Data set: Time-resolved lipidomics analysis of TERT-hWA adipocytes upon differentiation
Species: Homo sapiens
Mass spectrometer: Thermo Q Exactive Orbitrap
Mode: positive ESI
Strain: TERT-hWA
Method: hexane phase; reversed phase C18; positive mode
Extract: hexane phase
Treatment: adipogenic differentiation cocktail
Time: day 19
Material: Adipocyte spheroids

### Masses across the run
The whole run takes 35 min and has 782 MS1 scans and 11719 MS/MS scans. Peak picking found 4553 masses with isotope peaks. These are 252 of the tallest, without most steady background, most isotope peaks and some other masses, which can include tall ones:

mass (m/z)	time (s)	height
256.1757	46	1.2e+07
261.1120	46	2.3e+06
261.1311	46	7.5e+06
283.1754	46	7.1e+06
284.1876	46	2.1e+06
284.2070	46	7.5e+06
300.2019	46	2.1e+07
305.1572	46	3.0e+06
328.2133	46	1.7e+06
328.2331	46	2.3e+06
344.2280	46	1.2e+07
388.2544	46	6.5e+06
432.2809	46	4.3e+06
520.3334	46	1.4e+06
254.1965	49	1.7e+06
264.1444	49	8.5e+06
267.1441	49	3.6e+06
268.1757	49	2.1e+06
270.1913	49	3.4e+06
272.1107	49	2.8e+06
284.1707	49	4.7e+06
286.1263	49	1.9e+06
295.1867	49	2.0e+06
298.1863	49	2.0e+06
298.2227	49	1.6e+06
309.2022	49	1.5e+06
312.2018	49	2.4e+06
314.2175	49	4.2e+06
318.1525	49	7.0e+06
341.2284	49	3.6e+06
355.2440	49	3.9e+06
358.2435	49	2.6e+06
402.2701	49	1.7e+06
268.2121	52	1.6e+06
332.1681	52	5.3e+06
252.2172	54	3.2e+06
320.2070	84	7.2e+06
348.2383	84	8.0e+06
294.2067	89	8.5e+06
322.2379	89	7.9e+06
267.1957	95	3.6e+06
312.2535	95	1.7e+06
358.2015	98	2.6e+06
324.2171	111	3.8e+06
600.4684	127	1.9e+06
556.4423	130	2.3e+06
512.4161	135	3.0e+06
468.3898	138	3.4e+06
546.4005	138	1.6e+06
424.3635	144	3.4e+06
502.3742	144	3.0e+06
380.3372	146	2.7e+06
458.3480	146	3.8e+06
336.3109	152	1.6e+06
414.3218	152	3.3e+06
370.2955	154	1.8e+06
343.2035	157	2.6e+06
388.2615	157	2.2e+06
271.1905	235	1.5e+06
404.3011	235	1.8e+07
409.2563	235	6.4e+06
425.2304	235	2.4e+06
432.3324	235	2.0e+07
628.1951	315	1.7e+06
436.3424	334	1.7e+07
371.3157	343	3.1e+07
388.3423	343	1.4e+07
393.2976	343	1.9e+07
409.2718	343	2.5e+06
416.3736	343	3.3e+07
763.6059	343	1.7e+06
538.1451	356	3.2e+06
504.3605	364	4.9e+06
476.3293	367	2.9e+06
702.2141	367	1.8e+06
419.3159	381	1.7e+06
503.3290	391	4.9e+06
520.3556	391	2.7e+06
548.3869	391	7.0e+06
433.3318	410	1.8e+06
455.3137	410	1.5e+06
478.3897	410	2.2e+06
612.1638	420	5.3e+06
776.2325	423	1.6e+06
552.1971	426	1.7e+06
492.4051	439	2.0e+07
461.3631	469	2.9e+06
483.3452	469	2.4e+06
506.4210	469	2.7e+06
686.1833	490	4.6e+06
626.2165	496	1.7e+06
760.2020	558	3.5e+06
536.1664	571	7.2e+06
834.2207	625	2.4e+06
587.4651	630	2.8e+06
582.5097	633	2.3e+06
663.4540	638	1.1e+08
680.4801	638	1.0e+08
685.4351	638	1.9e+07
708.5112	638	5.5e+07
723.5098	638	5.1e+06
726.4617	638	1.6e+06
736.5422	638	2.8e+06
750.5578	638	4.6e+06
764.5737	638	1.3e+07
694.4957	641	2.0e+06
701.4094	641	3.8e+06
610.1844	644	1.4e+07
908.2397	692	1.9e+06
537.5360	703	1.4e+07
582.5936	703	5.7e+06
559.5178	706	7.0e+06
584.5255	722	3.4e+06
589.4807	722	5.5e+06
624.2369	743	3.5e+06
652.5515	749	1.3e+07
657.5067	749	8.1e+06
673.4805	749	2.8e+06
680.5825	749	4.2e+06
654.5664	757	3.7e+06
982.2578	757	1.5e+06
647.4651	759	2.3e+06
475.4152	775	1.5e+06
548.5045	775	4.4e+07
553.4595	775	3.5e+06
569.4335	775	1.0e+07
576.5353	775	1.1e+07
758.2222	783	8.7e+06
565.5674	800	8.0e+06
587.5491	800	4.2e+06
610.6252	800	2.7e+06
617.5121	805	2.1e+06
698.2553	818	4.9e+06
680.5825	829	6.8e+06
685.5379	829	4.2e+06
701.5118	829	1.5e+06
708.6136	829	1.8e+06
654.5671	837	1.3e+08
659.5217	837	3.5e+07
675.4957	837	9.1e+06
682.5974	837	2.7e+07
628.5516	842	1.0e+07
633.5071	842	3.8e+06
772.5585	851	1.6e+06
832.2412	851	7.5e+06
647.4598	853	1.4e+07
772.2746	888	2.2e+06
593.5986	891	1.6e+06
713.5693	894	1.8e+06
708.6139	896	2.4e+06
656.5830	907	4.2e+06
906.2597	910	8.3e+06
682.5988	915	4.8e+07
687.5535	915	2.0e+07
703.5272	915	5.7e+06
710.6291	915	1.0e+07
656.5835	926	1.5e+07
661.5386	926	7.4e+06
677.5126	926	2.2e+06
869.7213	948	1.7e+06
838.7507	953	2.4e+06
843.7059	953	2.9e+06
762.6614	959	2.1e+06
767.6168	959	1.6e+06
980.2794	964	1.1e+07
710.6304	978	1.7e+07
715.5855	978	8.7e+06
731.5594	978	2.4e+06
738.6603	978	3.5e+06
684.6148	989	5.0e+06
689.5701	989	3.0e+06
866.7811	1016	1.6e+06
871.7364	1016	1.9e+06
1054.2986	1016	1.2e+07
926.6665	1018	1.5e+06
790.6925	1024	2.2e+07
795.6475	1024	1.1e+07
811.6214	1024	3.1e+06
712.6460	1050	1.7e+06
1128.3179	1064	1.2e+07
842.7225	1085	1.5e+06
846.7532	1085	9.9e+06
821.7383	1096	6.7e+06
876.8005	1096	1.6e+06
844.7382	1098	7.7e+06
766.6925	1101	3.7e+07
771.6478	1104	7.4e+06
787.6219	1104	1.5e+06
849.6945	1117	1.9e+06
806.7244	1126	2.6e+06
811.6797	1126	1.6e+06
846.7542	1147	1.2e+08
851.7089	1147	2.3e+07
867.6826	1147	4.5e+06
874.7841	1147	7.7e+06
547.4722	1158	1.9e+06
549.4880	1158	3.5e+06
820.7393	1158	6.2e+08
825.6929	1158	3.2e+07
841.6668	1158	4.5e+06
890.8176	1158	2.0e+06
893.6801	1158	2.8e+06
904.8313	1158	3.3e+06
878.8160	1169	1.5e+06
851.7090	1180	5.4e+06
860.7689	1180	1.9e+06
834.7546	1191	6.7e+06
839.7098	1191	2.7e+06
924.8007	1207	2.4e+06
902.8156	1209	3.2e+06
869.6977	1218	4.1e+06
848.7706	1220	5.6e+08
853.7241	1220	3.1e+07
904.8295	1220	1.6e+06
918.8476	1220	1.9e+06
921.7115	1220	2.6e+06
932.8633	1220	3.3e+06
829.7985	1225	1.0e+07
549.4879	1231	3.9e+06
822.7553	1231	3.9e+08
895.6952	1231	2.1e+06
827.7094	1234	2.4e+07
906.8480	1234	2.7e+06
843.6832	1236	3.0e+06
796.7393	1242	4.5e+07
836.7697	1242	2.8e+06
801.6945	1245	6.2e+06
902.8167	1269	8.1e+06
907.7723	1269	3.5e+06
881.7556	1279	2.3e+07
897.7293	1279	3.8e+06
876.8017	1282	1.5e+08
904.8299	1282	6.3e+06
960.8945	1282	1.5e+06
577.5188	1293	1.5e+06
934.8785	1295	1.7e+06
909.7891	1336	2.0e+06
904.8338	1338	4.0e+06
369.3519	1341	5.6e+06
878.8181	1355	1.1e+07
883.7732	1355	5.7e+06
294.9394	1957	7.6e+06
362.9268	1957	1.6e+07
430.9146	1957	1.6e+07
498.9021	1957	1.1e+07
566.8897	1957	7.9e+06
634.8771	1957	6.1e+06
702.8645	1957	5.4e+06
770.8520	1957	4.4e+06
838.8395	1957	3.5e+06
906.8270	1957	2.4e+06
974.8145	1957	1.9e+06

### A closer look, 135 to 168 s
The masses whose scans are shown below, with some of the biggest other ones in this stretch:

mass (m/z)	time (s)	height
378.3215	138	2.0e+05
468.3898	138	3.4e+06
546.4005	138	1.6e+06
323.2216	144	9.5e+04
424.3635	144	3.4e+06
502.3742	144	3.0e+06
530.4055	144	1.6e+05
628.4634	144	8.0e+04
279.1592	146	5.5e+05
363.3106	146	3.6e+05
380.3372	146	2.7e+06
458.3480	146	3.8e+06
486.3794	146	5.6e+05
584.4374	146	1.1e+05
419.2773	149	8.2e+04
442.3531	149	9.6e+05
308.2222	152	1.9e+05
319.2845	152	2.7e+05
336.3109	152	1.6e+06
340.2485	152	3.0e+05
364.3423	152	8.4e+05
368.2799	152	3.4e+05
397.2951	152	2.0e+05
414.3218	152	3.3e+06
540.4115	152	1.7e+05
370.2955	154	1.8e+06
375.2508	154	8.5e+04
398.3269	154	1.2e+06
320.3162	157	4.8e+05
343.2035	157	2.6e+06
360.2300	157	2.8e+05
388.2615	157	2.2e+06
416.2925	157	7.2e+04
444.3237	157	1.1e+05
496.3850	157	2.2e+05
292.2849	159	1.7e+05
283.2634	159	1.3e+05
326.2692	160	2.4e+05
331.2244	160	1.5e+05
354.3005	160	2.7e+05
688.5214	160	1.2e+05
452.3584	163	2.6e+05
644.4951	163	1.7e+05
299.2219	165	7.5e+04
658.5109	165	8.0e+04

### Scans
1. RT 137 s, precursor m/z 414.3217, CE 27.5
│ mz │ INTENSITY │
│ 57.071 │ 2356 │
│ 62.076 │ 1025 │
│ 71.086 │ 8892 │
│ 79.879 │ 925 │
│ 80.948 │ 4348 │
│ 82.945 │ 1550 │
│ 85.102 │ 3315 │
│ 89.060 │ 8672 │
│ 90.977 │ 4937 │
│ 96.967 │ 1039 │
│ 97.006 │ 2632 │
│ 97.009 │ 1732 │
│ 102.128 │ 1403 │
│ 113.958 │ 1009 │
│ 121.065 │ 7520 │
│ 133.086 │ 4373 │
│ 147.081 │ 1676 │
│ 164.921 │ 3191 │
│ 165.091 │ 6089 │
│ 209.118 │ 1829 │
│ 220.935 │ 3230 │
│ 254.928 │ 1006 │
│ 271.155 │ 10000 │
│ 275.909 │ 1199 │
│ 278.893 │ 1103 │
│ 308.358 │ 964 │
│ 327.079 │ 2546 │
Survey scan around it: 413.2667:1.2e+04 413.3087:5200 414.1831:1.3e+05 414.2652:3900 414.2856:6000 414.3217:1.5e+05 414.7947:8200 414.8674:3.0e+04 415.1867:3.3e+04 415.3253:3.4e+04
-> Ion C23H44NO5+, likely [M+NH4]+ of C23H40O5; structure open.
Annotated peaks: 271.155 = C14H23O5+; 209.118 = C12H17O3+; 165.091 = C10H13O2+; 147.081 = C10H11O+; 121.065 = C8H9O+; 85.102 = C6H13+; 71.086 = C5H11+; 57.071 = C4H9+

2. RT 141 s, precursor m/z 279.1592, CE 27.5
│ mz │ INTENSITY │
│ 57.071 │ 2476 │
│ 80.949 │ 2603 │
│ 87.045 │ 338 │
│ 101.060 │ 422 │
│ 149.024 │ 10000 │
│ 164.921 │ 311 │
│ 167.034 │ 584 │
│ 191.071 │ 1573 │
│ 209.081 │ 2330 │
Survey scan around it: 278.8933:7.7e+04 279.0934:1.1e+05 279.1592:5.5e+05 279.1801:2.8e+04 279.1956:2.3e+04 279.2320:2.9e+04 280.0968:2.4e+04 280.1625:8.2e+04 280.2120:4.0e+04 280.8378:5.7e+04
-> Ion C16H23O4+, likely [M+H]+ of C16H22O4; structure open. Class: Benzene and substituted derivatives.
Annotated peaks: 209.081 = C11H13O4+; 191.071 = C11H11O3+; 167.034 = C8H7O4+; 149.024 = C8H5O3+; 101.060 = C5H9O2+; 57.071 = C4H9+
Possible structures for C16H22O4 [M+H]+ (probability): 2-O-pentan-2-yl 1-O-propyl benzene-1,2-dicarboxylate, CCCOC(=O)c1ccccc1C(=O)OC(C)CCC: 0.06; Dibutyl phthalate, CCCCOC(=O)c1ccccc1C(=O)OCCCC: 0.04; Diisobutyl phthalate, CC(C)COC(=O)c1ccccc1C(=O)OCC(C)C: 0.03; none of these: 0.87

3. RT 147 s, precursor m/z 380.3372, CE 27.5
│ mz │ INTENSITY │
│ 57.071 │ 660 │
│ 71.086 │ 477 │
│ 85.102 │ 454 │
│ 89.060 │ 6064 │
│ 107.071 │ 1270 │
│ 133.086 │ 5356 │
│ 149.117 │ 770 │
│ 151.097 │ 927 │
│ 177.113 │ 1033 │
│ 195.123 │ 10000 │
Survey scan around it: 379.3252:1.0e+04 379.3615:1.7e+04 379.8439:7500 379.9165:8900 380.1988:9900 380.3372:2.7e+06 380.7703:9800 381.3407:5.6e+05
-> [M+NH4]+ of C20H42O5; a weak lead is 3,6,9,12-Tetraoxatetracosan-1-ol, CCCCCCCCCCCCOCCOCCOCCOCCO or something close to it. Class: Organooxygen compounds.
Annotated peaks: 195.123 = C8H19O5+; 151.097 = C6H15O4+; 149.117 = C7H17O3+; 107.071 = C4H11O3+; 85.102 = C6H13+; 71.086 = C5H11+; 57.071 = C4H9+

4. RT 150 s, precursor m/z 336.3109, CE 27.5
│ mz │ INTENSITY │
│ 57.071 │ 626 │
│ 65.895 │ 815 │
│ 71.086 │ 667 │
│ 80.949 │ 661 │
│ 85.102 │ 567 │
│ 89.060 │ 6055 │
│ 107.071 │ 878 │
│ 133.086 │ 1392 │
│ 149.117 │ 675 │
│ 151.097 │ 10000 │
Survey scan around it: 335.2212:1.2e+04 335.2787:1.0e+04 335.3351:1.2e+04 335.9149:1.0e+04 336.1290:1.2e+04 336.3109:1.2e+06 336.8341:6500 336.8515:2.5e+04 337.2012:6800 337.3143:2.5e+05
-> [M+NH4]+ of C18H38O4; probably Triethylene Glycol Monododecyl Ether, CCCCCCCCCCCCOCCOCCOCCO or a near isomer. Class: Organooxygen compounds.
Annotated peaks: 151.097 = C6H15O4+; 149.117 = C7H17O3+; 107.071 = C4H11O3+; 85.102 = C6H13+; 71.086 = C5H11+; 57.071 = C4H9+

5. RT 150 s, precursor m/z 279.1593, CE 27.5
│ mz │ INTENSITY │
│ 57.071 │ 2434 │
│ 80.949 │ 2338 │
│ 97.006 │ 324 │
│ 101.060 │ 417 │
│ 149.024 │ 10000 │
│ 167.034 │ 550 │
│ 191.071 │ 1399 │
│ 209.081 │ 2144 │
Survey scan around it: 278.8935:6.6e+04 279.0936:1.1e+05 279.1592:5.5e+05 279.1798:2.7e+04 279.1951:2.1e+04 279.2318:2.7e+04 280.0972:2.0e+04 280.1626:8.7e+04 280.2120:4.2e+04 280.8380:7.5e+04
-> Ion C16H23O4+, likely [M+H]+ of C16H22O4; structure open. Class: Benzene and substituted derivatives.
Annotated peaks: 209.081 = C11H13O4+; 191.071 = C11H11O3+; 167.034 = C8H7O4+; 149.024 = C8H5O3+; 101.060 = C5H9O2+; 57.071 = C4H9+
Possible structures for C16H22O4 [M+H]+ (probability): 2-O-pentan-2-yl 1-O-propyl benzene-1,2-dicarboxylate, CCCOC(=O)c1ccccc1C(=O)OC(C)CCC: 0.06; Dibutyl phthalate, CCCCOC(=O)c1ccccc1C(=O)OCCCC: 0.04; Diisobutyl phthalate, CC(C)COC(=O)c1ccccc1C(=O)OCC(C)C: 0.03; none of these: 0.87

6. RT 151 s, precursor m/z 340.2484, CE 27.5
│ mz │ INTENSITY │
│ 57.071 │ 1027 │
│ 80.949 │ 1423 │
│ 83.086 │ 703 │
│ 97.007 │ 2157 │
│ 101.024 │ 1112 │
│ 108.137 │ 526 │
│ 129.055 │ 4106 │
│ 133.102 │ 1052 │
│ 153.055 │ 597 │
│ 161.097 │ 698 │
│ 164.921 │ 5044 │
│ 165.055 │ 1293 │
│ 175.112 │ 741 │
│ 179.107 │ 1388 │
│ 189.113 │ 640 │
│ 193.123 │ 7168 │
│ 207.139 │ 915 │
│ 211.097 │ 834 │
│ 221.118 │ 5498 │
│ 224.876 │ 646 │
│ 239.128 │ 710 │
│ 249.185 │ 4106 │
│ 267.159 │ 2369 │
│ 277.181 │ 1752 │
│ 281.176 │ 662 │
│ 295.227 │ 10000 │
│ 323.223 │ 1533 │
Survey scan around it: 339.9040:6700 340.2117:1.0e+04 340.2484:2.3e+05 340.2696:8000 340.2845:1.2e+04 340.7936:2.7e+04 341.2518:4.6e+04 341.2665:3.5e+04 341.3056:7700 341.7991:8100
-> The ion is C19H34NO4+.
Annotated peaks: 323.223 = C19H31O4+; 295.227 = C18H31O3+; 281.176 = C16H25O4+; 277.181 = C17H25O3+; 267.159 = C15H23O4+; 249.185 = C16H25O2+; 239.128 = C13H19O4+; 211.097 = C11H15O4+; 207.139 = C13H19O2+; 193.123 = C12H17O2+; 189.113 = C9H17O4+; 179.107 = C11H15O2+; 175.112 = C12H15O+; 165.055 = C9H9O3+; 161.097 = C11H13O+; 153.055 = C8H9O3+; 133.102 = C10H13+; 129.055 = C6H9O3+; 101.024 = C4H5O3+; 83.086 = C6H11+; 57.071 = C4H9+

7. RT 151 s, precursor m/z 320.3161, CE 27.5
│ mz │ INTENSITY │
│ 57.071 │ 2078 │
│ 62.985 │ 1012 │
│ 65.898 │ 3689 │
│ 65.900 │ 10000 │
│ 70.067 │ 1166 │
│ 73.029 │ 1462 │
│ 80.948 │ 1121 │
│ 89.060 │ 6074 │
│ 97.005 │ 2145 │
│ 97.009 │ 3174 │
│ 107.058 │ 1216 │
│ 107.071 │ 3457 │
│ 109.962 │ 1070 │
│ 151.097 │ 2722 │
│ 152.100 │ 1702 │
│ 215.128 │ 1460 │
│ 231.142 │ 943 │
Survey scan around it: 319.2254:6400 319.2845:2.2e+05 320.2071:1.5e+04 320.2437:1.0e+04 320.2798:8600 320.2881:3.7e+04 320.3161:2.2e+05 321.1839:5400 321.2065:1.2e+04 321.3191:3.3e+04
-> Best ion formula, uncertain: C18H42NO3+. This scan alone may not settle the call. Some main peaks are unassigned, so the spectrum may be mixed.

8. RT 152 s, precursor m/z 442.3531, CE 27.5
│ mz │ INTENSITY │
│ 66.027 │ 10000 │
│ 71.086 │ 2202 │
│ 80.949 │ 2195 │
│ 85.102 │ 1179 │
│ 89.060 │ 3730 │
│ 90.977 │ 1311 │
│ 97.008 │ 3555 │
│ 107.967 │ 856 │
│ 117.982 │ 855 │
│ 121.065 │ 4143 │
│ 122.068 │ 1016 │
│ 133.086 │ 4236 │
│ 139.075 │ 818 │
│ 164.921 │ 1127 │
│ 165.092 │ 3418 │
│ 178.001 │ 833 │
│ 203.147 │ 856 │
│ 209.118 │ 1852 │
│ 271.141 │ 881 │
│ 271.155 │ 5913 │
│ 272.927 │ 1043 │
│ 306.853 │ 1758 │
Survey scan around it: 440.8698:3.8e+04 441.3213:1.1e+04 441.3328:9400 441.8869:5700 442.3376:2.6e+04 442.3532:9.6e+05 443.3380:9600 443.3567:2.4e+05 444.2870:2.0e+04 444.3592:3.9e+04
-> Ion C25H48NO5+, likely [M+NH4]+ of C25H44O5; structure open.
Annotated peaks: 271.155 = C14H23O5+; 209.118 = C12H17O3+; 165.092 = C10H13O2+; 139.075 = C8H11O2+; 121.065 = C8H9O+; 85.102 = C6H13+; 71.086 = C5H11+

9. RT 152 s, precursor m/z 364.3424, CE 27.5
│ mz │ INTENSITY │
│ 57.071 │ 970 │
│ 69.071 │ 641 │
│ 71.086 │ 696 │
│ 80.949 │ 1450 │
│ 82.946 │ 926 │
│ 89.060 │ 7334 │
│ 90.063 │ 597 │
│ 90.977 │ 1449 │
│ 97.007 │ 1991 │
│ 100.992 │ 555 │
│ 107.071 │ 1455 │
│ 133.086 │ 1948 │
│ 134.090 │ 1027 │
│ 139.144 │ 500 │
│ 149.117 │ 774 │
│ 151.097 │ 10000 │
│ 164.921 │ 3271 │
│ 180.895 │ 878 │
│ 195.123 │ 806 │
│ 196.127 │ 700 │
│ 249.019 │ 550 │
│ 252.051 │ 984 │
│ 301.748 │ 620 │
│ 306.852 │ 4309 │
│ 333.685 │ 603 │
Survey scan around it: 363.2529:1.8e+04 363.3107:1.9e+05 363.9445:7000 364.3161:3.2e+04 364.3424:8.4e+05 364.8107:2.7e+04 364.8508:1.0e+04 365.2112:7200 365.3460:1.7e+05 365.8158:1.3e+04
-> [M+NH4]+ of C20H42O4; a weak lead is 2-[2-(2-tetradecoxyethoxy)ethoxy]ethanol, CCCCCCCCCCCCCCOCCOCCOCCO or something close to it.
Annotated peaks: 151.097 = C6H15O4+; 149.117 = C7H17O3+; 107.071 = C4H11O3+; 71.086 = C5H11+; 69.071 = C5H9+; 57.071 = C4H9+

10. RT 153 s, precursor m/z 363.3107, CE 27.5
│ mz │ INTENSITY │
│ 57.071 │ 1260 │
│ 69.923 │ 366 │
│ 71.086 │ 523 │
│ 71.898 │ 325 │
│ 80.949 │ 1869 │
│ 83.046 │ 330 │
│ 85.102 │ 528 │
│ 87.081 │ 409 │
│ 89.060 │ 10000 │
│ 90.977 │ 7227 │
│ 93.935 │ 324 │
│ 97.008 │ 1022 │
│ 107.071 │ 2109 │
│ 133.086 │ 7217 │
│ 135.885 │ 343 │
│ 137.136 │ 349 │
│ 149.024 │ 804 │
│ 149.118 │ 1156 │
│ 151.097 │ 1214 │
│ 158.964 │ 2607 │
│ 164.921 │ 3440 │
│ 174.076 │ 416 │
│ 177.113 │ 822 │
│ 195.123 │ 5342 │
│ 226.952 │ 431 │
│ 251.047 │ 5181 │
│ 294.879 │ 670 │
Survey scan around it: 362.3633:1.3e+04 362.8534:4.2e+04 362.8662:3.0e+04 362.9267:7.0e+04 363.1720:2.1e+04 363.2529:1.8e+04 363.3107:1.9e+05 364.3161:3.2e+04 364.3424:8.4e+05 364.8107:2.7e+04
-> Comes out with scan 3, and together they fit one molecule, C20H42O5, as [M+NH4]+ there and [M+H]+ here. So this ion is probably C20H43O5+.
Annotated peaks: 195.123 = C8H19O5+; 151.097 = C6H15O4+; 149.118 = C7H17O3+; 107.071 = C4H11O3+; 87.081 = C5H11O+; 85.102 = C6H13+; 71.086 = C5H11+; 57.071 = C4H9+

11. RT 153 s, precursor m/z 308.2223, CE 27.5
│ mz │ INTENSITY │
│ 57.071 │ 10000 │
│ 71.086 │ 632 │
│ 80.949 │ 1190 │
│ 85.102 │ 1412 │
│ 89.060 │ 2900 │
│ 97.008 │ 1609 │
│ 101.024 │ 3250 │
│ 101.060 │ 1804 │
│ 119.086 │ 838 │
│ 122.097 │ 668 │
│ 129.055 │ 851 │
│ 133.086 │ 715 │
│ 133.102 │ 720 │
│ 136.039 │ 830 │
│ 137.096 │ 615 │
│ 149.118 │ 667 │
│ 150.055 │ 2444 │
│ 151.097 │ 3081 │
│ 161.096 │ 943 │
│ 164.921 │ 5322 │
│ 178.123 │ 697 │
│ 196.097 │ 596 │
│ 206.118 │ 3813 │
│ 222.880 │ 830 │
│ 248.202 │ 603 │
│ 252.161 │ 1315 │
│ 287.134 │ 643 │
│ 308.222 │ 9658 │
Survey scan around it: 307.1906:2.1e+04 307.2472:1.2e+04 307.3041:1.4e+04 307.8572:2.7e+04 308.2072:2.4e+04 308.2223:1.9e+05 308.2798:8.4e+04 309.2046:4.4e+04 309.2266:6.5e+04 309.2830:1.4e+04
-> Losses from the precursor: C4H8 to 252.161. Low-mass fragments fit 149.118 C7H17O3+, 137.096 C9H13O+, 133.102 C10H13+, 133.086 C6H13O3+, 129.055 C6H9O3+, 122.097 C8H12N+, 119.086 C9H11+, 101.060 C5H9O2+, 101.024 C4H5O3+, 89.060 C4H9O2+, 85.102 C6H13+, 71.086 C5H11+. No confident formula. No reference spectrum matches.

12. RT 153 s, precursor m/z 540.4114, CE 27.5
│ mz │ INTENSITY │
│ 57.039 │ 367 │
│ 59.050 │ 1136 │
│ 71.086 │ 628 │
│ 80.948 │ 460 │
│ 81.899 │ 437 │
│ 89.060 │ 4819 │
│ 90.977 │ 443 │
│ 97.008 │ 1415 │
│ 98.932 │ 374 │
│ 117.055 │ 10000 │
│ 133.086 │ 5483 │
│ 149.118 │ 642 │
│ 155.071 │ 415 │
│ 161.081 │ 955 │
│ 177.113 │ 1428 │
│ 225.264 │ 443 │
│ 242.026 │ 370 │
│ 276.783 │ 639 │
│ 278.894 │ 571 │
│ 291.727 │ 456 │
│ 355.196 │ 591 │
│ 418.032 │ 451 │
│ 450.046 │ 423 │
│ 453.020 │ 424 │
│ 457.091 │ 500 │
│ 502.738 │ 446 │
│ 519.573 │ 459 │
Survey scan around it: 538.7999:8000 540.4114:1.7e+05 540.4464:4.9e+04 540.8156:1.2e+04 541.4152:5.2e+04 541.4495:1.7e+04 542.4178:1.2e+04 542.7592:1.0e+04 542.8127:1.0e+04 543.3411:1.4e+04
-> [M+NH4]+ of C27H54O9; probably CCCCCCCCCCCCOCCOCCOCCOCCOCCOCCOCC(=O)OC or a near isomer. Class: Carboxylic acids and derivatives.
Annotated peaks: 177.113 = C8H17O4+; 161.081 = C7H13O4+; 155.071 = C8H11O3+; 149.118 = C7H17O3+; 133.086 = C6H13O3+; 117.055 = C5H9O3+; 89.060 = C4H9O2+; 71.086 = C5H11+; 59.050 = C3H7O+

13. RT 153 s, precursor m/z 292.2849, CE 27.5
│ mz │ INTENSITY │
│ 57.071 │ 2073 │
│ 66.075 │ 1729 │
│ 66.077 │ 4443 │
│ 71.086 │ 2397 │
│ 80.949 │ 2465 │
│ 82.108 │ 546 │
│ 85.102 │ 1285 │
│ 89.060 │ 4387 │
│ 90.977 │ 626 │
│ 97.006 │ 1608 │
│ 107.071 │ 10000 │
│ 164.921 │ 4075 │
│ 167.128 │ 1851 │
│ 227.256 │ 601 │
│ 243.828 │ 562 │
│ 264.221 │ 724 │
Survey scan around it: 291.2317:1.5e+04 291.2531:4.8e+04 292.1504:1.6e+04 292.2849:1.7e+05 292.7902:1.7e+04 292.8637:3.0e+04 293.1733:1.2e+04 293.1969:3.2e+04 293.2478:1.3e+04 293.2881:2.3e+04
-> Ion C16H38NO3+, likely [M+NH4]+ of C16H34O3; structure open. Class: Organooxygen compounds.
Annotated peaks: 107.071 = C4H11O3+; 85.102 = C6H13+; 71.086 = C5H11+; 57.071 = C4H9+
Possible structures for C16H34O3 [M+NH4]+ (probability): 2-(2-dodecoxyethoxy)ethanol, CCCCCCCCCCCCOCCOCCO: 0.48; none of these: 0.52

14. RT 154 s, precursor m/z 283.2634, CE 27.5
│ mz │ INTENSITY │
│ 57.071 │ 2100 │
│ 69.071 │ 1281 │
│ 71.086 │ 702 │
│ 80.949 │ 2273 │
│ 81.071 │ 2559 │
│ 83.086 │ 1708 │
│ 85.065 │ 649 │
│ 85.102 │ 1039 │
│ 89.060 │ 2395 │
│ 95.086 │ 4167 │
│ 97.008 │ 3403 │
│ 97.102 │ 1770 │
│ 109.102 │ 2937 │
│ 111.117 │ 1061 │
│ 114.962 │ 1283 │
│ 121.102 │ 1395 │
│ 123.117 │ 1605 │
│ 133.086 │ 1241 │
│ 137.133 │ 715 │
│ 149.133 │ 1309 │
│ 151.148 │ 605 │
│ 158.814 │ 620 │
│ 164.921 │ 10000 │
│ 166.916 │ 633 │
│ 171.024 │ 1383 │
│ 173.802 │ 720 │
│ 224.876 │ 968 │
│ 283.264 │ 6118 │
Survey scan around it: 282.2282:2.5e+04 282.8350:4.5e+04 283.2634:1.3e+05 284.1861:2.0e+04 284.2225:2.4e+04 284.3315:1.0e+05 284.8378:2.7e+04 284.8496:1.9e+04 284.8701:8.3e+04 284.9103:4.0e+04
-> Ion C18H35O2+, likely [M+H]+ of C18H34O2; structure open.
Annotated peaks: 283.264 = C18H35O2+ (precursor); 151.148 = C11H19+; 149.133 = C11H17+; 137.133 = C10H17+; 123.117 = C9H15+; 121.102 = C9H13+; 111.117 = C8H15+; 109.102 = C8H13+; 97.102 = C7H13+; 95.086 = C7H11+; 85.102 = C6H13+; 85.065 = C5H9O+; 83.086 = C6H11+; 81.071 = C6H9+; 71.086 = C5H11+; 69.071 = C5H9+; 57.071 = C4H9+

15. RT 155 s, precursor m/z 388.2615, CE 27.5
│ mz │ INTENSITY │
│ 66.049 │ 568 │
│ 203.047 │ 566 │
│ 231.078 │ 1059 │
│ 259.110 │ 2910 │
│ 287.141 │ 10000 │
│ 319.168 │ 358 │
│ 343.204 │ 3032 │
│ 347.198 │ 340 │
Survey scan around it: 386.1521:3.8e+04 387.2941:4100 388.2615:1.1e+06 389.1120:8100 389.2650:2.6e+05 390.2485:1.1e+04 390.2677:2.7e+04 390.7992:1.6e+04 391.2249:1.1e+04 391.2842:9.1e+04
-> Ion C20H39NO4P+, likely [M+NH4]+ of C20H35O4P; structure open.
Annotated peaks: 343.204 = C18H32O4P+; 287.141 = C14H24O4P+; 259.110 = C12H20O4P+; 231.078 = C10H16O4P+; 203.047 = C8H12O4P+

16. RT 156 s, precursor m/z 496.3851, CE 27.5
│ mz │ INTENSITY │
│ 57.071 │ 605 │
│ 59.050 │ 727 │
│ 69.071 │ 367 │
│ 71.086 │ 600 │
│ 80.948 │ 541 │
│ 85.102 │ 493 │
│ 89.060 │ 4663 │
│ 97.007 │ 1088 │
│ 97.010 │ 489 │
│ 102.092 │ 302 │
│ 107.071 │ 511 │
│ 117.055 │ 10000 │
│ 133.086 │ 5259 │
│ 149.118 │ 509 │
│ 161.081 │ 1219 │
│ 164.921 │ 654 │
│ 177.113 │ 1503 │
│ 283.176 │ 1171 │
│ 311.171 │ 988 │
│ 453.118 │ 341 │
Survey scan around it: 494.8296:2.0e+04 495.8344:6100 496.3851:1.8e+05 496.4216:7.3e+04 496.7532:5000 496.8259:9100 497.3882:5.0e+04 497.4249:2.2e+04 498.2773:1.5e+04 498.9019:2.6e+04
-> [M+NH4]+ of C25H50O8; a weak lead is CCCCCCCCCCCCOCCOCCOCCOCCOCCOCC(=O)OC or something close to it. Class: Carboxylic acids and derivatives.
Annotated peaks: 311.171 = C13H27O8+; 283.176 = C12H27O7+; 177.113 = C8H17O4+; 161.081 = C7H13O4+; 149.118 = C7H17O3+; 133.086 = C6H13O3+; 117.055 = C5H9O3+; 107.071 = C4H11O3+; 89.060 = C4H9O2+; 85.102 = C6H13+; 71.086 = C5H11+; 59.050 = C3H7O+; 57.071 = C4H9+

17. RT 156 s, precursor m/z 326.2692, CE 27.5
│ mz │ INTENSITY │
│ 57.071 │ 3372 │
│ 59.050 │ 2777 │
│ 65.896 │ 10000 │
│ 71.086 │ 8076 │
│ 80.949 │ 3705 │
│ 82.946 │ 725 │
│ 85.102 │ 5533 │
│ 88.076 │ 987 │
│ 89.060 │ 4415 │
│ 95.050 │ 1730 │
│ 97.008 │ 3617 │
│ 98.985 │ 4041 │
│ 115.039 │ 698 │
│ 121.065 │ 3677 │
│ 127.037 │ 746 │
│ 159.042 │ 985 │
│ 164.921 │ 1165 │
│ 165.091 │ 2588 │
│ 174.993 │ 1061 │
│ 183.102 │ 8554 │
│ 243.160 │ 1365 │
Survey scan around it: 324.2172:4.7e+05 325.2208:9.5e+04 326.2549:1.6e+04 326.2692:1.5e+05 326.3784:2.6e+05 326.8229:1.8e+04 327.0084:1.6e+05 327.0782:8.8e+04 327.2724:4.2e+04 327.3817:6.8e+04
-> Ion C19H36NO3+, likely [M+NH4]+ of C19H32O3; structure open. The spectrum may be mixed.
Annotated peaks: 183.102 = C10H15O3+; 165.091 = C10H13O2+; 121.065 = C8H9O+; 115.039 = C5H7O3+; 95.050 = C6H7O+; 85.102 = C6H13+; 71.086 = C5H11+; 59.050 = C3H7O+; 57.071 = C4H9+
Possible structures for C19H32O3 [M+NH4]+ (probability): 2-[2-[4-(2-methyloctan-2-yl)phenoxy]ethoxy]ethanol, CCCCCCC(C)(C)c1ccc(OCCOCCO)cc1: 0.15; 2-[2-(4-nonylphenoxy)ethoxy]ethanol, CCCCCCCCCc1ccc(OCCOCCO)cc1: 0.07; 2-[2-(4-nonan-2-ylphenoxy)ethoxy]ethanol, CCCCCCCC(C)c1ccc(OCCOCCO)cc1: 0.03; none of these: 0.75

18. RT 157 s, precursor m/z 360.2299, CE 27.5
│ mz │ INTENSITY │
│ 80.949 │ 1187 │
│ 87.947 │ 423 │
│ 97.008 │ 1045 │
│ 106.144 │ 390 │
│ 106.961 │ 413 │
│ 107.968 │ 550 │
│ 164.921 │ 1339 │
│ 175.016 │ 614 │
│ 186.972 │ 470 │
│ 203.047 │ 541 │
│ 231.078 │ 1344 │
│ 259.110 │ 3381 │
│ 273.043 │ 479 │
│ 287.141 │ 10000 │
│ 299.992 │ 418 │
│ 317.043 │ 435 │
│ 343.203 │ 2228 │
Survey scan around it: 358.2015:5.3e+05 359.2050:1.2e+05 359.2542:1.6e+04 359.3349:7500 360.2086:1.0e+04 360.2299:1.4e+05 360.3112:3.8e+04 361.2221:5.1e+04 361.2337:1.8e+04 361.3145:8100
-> The ion is C18H35NO4P+. This ion alone may not settle the call.
Annotated peaks: 287.141 = C14H24O4P+; 259.110 = C12H20O4P+; 231.078 = C10H16O4P+; 203.047 = C8H12O4P+; 175.016 = C6H8O4P+

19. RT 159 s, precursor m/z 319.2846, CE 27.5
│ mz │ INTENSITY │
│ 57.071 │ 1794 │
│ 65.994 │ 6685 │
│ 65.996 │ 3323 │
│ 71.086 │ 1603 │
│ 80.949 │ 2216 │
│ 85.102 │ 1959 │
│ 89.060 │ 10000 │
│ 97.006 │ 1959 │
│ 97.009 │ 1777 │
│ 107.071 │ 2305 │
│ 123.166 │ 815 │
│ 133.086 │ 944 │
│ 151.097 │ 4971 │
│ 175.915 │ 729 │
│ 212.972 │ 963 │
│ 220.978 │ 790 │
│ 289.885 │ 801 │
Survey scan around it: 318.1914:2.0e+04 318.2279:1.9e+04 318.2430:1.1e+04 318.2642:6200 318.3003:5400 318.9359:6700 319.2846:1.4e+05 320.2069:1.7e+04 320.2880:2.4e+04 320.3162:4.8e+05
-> Elutes with scan 4, and together they fit one molecule, C18H38O4, as [M+NH4]+ there and [M+H]+ here. That would make the ion C18H39O4+.
Annotated peaks: 151.097 = C6H15O4+; 107.071 = C4H11O3+; 85.102 = C6H13+; 71.086 = C5H11+; 57.071 = C4H9+
Possible structures for C18H38O4 [M+H]+ (probability): Triethylene Glycol Monododecyl Ether, CCCCCCCCCCCCOCCOCCOCCO: 0.29; 2-[2-[2-(4-methylundecoxy)ethoxy]ethoxy]ethanol, CCCCCCCC(C)CCCOCCOCCOCCO: 0.07; 2-[2-[2-(2-methylundecoxy)ethoxy]ethoxy]ethanol, CCCCCCCCCC(C)COCCOCCOCCO: 0.03; none of these: 0.61

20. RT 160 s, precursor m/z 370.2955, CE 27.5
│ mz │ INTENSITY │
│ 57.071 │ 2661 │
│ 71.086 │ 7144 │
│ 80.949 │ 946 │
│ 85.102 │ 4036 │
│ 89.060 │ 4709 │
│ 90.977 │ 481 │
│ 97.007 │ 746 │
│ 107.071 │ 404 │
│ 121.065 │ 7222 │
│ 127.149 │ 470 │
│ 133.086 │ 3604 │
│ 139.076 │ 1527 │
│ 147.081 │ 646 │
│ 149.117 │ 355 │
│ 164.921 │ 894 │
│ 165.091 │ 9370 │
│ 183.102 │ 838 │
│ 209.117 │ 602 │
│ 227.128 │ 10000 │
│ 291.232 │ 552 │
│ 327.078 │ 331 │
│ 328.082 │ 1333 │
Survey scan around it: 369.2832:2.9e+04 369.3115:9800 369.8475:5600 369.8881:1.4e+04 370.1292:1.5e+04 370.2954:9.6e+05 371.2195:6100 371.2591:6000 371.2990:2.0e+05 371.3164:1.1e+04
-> Ion C21H40NO4+, likely [M+NH4]+ of C21H36O4; structure open.
Annotated peaks: 227.128 = C12H19O4+; 183.102 = C10H15O3+; 165.091 = C10H13O2+; 147.081 = C10H11O+; 139.076 = C8H11O2+; 127.149 = C9H19+; 121.065 = C8H9O+; 107.071 = C4H11O3+; 85.102 = C6H13+; 71.086 = C5H11+; 57.071 = C4H9+

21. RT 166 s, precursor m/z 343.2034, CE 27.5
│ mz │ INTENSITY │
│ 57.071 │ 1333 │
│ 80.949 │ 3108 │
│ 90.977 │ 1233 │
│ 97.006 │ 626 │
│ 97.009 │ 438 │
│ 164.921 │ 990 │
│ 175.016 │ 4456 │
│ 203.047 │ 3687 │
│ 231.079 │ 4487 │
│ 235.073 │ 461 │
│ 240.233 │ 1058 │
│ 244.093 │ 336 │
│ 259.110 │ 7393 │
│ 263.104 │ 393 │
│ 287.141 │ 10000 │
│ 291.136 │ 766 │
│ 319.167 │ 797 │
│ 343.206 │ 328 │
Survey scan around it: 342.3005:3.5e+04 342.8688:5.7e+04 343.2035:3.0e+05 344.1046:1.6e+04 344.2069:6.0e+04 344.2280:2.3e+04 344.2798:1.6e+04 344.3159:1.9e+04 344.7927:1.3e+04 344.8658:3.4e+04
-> Elutes with scan 15, which has this ion among its fragments, so it may be a piece formed before the scan. From this scan alone: Ion C18H32O4P+, likely [M+H]+ of C18H31O4P; structure open.
Annotated peaks: 343.206 = C18H32O4P+ (precursor); 287.141 = C14H24O4P+; 259.110 = C12H20O4P+; 231.079 = C10H16O4P+; 203.047 = C8H12O4P+; 175.016 = C6H8O4P+; 97.006 = CH6O3P+; 57.071 = C4H9+
Possible structures for C18H31O4P [M+H]+ (probability): (2,4-ditert-butylphenyl) diethyl phosphate, CCOP(=O)(OCC)Oc1ccc(C(C)(C)C)cc1C(C)(C)C: 0.33; 2,6-ditert-butyl-4-diethoxyphosphorylphenol, CCOP(=O)(OCC)c1cc(C(C)(C)C)c(O)c(C(C)(C)C)c1: 0.13; none of these: 0.54

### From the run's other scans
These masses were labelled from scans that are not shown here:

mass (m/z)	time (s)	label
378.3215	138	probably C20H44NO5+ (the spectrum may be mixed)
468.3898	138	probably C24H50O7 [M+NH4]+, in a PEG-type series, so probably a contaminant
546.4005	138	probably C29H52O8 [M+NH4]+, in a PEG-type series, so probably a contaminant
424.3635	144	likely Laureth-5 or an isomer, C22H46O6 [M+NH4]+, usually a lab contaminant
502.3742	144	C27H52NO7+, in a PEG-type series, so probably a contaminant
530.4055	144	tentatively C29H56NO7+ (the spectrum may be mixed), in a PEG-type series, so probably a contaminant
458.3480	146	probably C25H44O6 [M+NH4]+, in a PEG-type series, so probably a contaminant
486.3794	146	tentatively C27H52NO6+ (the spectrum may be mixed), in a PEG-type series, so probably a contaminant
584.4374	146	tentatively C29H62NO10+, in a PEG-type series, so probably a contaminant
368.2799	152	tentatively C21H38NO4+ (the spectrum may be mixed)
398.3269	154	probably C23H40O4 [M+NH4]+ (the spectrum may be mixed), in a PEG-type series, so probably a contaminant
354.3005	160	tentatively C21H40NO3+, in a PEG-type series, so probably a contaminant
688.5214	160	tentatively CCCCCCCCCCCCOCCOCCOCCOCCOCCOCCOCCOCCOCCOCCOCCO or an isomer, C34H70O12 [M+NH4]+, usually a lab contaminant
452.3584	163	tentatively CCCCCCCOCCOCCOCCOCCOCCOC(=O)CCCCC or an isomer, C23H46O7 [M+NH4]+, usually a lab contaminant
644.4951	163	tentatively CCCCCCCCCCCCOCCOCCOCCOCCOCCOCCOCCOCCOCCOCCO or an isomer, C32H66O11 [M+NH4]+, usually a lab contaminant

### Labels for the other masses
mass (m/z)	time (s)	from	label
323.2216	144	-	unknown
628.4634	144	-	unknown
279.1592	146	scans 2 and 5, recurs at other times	probably C16H22O4 [M+H]+ (perhaps background, or a peak's tail)
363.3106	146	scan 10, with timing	probably [M+H]+ of the molecule that gives 380.3372 (tentatively 3,6,9,12-Tetraoxatetracosan-1-ol or an isomer), usually a lab contaminant
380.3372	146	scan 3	tentatively 3,6,9,12-Tetraoxatetracosan-1-ol or an isomer, C20H42O5 [M+NH4]+, usually a lab contaminant
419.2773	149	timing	probably [M+Na]+ of the molecule that gives 414.3218 (C23H40O5), in a PEG-type series, so probably a contaminant
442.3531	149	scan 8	probably C25H44O5 [M+NH4]+, in a PEG-type series, so probably a contaminant
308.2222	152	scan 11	unknown
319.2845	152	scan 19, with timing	probably [M+H]+ of the molecule that gives 336.3109 (likely Triethylene Glycol Monododecyl Ether or an isomer), usually a lab contaminant
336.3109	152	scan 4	likely Triethylene Glycol Monododecyl Ether or an isomer, C18H38O4 [M+NH4]+, usually a lab contaminant
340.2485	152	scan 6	C19H34NO4+
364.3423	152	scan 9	tentatively 2-[2-(2-tetradecoxyethoxy)ethoxy]ethanol or an isomer, C20H42O4 [M+NH4]+, usually a lab contaminant
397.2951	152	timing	probably [M+H]+ of the molecule that gives 414.3218 (C23H40O5), in a PEG-type series, so probably a contaminant
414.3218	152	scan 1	probably C23H40O5 [M+NH4]+, in a PEG-type series, so probably a contaminant
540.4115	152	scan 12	likely CCCCCCCCCCCCOCCOCCOCCOCCOCCOCCOCC(=O)OC or an isomer, C27H54O9 [M+NH4]+, usually a lab contaminant
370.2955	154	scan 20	probably C21H36O4 [M+NH4]+, in a PEG-type series, so probably a contaminant
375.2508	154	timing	probably [M+Na]+ of the molecule that gives 370.2955 (C21H36O4), in a PEG-type series, so probably a contaminant
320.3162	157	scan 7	tentatively C18H42NO3+ (the spectrum may be mixed)
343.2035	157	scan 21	probably C18H31O4P [M+H]+
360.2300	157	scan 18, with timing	probably [M+NH4]+ of the molecule that gives 343.2035 (C18H31O4P)
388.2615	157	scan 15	probably C20H35O4P [M+NH4]+
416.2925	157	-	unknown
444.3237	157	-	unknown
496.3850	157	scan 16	tentatively CCCCCCCCCCCCOCCOCCOCCOCCOCCOCC(=O)OC or an isomer, C25H50O8 [M+NH4]+, usually a lab contaminant
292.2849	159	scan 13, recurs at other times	probably C16H34O3 [M+NH4]+ (perhaps background, or a peak's tail)
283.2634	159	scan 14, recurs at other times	probably C18H34O2 [M+H]+ (perhaps background, or a peak's tail)
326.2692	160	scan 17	probably C19H32O3 [M+NH4]+ (the spectrum may be mixed), in a PEG-type series, so probably a contaminant
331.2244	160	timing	probably [M+Na]+ of the molecule that gives 326.2692 (C19H32O3), in a PEG-type series, so probably a contaminant
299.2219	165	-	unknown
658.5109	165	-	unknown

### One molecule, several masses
- At 146 s, 2 masses probably come from one molecule, tentatively 3,6,9,12-Tetraoxatetracosan-1-ol or an isomer (C20H42O5), usually a lab contaminant: 380.3372 [M+NH4]+ and 363.3106 [M+H]+.
- At 152 s, 2 masses probably come from one molecule, likely Triethylene Glycol Monododecyl Ether or an isomer (C18H38O4), usually a lab contaminant: 336.3109 [M+NH4]+ and 319.2845 [M+H]+.
- At 152 s, 3 masses probably come from one molecule, C23H40O5, in a PEG-type series, so probably a contaminant: 414.3218 [M+NH4]+, 397.2951 [M+H]+ and 419.2773 [M+Na]+.
- At 154 s, 2 masses probably come from one molecule, C21H36O4, in a PEG-type series, so probably a contaminant: 370.2955 [M+NH4]+ and 375.2508 [M+Na]+.
- At 157 s, 2 masses probably come from one molecule, C18H31O4P: 343.2035 [M+H]+ and 360.2300 [M+NH4]+.
- At 160 s, 2 masses probably come from one molecule, C19H32O3, in a PEG-type series, so probably a contaminant: 326.2692 [M+NH4]+ and 331.2244 [M+Na]+.